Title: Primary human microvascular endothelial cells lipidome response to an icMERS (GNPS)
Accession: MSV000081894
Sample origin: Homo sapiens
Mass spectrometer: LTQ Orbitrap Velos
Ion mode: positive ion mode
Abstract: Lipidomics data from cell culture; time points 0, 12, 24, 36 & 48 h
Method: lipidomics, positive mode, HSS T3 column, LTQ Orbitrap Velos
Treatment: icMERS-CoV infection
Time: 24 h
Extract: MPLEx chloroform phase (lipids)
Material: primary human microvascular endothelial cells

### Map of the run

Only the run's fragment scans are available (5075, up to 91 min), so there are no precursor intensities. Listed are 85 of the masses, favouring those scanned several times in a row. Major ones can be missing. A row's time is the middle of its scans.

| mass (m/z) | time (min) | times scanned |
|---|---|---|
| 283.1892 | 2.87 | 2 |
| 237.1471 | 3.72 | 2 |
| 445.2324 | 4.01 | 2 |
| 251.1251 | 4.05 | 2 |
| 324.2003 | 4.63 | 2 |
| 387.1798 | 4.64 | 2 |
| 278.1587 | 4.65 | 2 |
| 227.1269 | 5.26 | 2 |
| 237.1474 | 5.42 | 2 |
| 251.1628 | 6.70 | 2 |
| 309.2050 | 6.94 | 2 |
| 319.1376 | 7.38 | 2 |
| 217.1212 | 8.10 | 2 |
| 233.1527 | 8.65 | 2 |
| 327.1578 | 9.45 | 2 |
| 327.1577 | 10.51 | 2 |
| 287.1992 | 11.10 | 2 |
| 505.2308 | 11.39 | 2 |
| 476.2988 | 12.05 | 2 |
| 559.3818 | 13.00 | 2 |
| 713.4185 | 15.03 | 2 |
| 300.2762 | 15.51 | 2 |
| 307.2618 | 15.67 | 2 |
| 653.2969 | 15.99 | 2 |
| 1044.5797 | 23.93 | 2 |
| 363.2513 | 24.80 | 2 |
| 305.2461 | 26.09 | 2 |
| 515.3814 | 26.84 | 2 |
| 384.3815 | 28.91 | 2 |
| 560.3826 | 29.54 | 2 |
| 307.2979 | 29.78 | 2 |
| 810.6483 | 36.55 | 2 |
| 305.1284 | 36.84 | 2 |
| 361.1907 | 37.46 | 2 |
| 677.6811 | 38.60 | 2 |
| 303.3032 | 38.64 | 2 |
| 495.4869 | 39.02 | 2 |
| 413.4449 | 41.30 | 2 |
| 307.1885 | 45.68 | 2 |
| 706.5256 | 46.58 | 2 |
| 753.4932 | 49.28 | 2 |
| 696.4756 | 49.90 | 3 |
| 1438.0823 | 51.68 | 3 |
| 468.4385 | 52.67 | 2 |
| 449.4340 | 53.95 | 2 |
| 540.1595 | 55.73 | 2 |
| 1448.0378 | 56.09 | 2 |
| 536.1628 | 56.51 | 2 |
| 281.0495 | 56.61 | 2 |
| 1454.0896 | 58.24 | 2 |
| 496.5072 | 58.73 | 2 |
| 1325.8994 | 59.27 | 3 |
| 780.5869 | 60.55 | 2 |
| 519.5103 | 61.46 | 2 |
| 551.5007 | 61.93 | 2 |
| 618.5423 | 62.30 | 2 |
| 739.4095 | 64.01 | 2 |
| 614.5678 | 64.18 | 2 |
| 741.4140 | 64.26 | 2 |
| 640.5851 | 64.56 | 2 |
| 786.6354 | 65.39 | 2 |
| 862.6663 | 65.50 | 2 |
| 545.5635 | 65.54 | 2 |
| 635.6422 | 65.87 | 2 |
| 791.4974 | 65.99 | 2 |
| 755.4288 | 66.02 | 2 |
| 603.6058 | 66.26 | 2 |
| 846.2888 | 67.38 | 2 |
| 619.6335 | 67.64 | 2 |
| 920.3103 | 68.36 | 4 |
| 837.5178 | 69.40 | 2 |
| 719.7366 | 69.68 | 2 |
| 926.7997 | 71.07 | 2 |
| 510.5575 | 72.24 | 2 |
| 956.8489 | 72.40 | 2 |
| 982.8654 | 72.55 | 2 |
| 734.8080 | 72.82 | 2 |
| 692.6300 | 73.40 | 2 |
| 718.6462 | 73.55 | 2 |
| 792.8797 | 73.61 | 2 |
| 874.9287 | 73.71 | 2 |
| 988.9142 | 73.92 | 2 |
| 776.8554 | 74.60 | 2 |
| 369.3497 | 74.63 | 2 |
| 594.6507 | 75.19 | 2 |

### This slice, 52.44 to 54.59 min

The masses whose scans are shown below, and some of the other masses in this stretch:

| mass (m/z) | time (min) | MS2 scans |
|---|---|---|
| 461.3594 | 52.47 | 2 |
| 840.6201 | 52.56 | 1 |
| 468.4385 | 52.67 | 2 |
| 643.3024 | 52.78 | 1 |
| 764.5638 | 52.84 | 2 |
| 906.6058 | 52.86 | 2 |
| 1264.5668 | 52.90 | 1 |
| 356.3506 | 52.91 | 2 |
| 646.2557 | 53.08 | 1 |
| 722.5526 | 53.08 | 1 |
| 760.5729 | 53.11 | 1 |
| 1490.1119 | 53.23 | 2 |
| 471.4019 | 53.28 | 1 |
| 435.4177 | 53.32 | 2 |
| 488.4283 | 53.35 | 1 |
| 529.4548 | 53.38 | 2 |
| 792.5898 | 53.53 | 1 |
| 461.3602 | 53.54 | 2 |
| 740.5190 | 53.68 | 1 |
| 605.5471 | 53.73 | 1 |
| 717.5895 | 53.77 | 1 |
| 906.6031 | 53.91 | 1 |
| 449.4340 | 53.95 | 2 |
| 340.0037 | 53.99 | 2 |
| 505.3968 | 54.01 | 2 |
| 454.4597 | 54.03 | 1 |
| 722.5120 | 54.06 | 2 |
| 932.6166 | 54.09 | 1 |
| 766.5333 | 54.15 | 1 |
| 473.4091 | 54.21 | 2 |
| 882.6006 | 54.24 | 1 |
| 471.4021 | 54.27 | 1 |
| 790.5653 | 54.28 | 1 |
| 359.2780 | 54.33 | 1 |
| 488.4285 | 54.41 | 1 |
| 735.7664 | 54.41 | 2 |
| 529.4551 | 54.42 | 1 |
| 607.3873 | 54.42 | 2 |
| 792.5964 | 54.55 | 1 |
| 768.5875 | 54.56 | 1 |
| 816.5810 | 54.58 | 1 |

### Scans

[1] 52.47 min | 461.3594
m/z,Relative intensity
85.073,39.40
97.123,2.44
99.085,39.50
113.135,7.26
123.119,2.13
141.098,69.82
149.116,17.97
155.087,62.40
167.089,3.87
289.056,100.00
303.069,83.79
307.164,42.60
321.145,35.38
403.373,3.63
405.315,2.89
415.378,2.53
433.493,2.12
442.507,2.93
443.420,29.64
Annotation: Ion formula C29H49O4+; adduct and structure open. A better scan would help confirm this. Some main peaks are unassigned, so the spectrum may be mixed.

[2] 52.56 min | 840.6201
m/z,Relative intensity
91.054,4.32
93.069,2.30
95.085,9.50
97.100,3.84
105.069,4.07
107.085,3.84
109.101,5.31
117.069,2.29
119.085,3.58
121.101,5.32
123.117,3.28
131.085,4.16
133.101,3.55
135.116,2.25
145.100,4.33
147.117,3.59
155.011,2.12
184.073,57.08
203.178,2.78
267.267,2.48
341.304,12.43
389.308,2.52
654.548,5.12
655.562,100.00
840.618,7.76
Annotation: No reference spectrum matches. No confident formula. Small ions: 121.101 C9H13+, 109.101 C8H13+, 95.085 C7H11+.

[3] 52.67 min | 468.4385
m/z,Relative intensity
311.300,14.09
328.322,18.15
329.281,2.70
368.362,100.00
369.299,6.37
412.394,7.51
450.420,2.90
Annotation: Best ion formula, uncertain: C29H58NO3+.

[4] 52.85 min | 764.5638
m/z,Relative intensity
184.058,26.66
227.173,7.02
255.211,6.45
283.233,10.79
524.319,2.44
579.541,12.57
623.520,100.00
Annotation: Best ion formula, uncertain: C43H79N3O6P+. A better scan would help confirm this.

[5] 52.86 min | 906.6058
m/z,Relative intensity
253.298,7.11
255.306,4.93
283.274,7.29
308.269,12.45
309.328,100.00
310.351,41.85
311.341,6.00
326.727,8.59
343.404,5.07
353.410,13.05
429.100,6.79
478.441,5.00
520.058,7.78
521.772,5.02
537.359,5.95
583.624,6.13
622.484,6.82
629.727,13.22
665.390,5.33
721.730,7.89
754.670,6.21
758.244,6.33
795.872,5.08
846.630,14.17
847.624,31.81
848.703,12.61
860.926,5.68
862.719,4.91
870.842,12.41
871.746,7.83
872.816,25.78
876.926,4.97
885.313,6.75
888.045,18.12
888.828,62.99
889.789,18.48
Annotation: Best ion formula, uncertain: C47H89NO13P+. A better scan would help confirm this. Some main peaks are unassigned, so the spectrum may be mixed.

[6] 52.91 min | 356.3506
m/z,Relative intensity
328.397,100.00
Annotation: Ion formula C22H46NO2+; adduct and structure open. Some main peaks are unassigned, so the spectrum may be mixed.

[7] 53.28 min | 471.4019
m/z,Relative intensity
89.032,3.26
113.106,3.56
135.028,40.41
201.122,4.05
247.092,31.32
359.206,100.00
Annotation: Ion formula C28H55O5+; adduct and structure open. A better scan would help confirm this. Some main peaks are unassigned, so the spectrum may be mixed.

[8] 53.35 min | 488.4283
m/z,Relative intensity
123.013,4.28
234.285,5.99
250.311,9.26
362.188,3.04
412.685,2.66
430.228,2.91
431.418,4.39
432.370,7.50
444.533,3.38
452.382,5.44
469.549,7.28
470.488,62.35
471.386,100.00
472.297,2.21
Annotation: Best ion formula, uncertain: C28H58NO5+. A better scan would help confirm this. Some main peaks are unassigned, so the spectrum may be mixed.

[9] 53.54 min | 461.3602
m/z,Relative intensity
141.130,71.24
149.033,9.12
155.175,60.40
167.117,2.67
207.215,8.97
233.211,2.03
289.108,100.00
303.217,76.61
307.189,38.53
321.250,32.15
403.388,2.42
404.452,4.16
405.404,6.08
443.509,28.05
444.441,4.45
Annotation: Ion formula C29H49O4+; adduct and structure open. A better scan would help confirm this. Some main peaks are unassigned, so the spectrum may be mixed.

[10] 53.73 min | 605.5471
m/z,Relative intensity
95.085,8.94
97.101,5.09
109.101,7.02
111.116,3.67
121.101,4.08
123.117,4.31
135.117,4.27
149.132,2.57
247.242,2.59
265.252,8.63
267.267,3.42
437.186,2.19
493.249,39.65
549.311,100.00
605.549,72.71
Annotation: Best ion formula, uncertain: C39H73O4+. Some main peaks are unassigned, so the spectrum may be mixed.

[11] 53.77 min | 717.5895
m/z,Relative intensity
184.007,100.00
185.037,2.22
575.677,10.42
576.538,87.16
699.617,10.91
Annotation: Best ion formula, uncertain: C40H82N2O6P+. A better scan would help confirm this.

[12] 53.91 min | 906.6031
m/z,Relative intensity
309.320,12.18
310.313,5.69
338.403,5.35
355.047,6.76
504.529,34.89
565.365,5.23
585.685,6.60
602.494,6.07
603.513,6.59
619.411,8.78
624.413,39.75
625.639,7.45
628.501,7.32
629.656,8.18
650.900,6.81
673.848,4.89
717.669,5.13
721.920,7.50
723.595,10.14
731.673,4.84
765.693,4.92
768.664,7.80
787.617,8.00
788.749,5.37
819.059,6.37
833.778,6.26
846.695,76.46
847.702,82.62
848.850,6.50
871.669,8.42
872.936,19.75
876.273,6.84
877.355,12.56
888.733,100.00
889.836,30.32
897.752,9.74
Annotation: Best ion formula, uncertain: C47H89NO13P+. A better scan would help confirm this. Some main peaks are unassigned, so the spectrum may be mixed.

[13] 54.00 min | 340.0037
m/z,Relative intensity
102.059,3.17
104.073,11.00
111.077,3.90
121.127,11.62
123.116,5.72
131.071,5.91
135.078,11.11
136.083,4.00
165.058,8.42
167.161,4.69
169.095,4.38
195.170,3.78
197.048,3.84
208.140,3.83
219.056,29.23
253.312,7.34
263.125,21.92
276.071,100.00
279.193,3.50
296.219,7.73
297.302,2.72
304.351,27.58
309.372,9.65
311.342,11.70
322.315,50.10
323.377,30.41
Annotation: Best ion formula, uncertain: C14H11ClNO5S+. A better scan would help confirm this.

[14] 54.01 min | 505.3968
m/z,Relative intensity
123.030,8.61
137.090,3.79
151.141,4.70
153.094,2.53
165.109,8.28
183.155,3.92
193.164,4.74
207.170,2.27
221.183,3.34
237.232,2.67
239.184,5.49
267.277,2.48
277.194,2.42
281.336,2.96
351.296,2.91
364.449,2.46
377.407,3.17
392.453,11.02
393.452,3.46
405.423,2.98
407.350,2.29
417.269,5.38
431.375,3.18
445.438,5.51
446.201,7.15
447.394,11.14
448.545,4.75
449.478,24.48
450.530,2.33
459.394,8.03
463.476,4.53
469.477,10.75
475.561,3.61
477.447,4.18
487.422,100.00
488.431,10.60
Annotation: Best ion formula, uncertain: C30H53N2O4+. A better scan would help confirm this.

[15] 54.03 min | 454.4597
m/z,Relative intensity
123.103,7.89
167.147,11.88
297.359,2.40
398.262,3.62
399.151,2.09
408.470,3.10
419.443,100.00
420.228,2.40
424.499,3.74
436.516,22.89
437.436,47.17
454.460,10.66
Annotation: Best ion formula, uncertain: C29H60NO2+. A better scan would help confirm this. Some main peaks are unassigned, so the spectrum may be mixed.

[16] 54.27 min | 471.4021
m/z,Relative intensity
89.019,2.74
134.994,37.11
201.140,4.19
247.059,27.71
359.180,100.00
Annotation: Best ion formula, uncertain: C28H55O5+. Another ion of the same compound would help confirm this. Some main peaks are unassigned, so the spectrum may be mixed.

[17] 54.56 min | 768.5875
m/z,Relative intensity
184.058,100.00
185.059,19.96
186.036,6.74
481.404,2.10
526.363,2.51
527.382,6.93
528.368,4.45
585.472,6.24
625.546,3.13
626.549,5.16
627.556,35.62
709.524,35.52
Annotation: Best ion formula, uncertain: C44H83NO7P+.

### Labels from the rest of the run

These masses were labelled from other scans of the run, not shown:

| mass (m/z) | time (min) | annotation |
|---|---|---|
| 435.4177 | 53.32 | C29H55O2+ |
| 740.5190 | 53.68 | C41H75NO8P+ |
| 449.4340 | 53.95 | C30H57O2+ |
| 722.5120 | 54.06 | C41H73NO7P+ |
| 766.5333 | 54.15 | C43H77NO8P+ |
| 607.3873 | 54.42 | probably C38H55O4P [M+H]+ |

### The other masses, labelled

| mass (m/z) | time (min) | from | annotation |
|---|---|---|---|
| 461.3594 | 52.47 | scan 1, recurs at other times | probably C29H49O4+ (the spectrum may be mixed) (perhaps background, or a peak's tail) |
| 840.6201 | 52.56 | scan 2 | not assigned |
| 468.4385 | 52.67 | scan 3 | tentatively C29H58NO3+ |
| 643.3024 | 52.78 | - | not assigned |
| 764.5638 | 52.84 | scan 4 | tentatively C43H79N3O6P+ |
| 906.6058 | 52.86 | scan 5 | tentatively C47H89NO13P+ (the spectrum may be mixed) |
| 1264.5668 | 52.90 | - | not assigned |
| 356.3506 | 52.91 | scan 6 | probably C22H46NO2+ (the spectrum may be mixed) |
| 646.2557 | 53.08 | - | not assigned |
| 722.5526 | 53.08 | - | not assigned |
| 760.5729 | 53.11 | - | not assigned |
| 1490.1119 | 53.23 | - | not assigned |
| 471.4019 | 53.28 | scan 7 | probably C28H55O5+ (the spectrum may be mixed) |
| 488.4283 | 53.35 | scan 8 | tentatively C28H58NO5+ (the spectrum may be mixed) |
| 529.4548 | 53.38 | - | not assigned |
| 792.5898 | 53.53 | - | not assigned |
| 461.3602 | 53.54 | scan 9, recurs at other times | probably C29H49O4+ (the spectrum may be mixed) (perhaps background, or a peak's tail) |
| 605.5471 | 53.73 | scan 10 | tentatively C39H73O4+ (the spectrum may be mixed) |
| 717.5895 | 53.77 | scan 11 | tentatively C40H82N2O6P+ |
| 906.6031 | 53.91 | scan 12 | tentatively C47H89NO13P+ (the spectrum may be mixed) |
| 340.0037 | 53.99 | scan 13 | tentatively C14H11ClNO5S+ |
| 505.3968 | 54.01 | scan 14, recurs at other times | tentatively C30H53N2O4+ (perhaps background, or a peak's tail) |
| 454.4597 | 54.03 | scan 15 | tentatively C29H60NO2+ (the spectrum may be mixed) |
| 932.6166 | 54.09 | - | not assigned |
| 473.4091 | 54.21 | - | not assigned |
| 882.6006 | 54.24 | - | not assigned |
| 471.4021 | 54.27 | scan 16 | tentatively C28H55O5+ (the spectrum may be mixed) |
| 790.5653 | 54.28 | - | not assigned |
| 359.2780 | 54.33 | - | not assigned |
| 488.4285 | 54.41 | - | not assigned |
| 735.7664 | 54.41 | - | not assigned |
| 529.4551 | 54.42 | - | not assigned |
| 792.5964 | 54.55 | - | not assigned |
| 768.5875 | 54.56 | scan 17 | tentatively C44H83NO7P+ |
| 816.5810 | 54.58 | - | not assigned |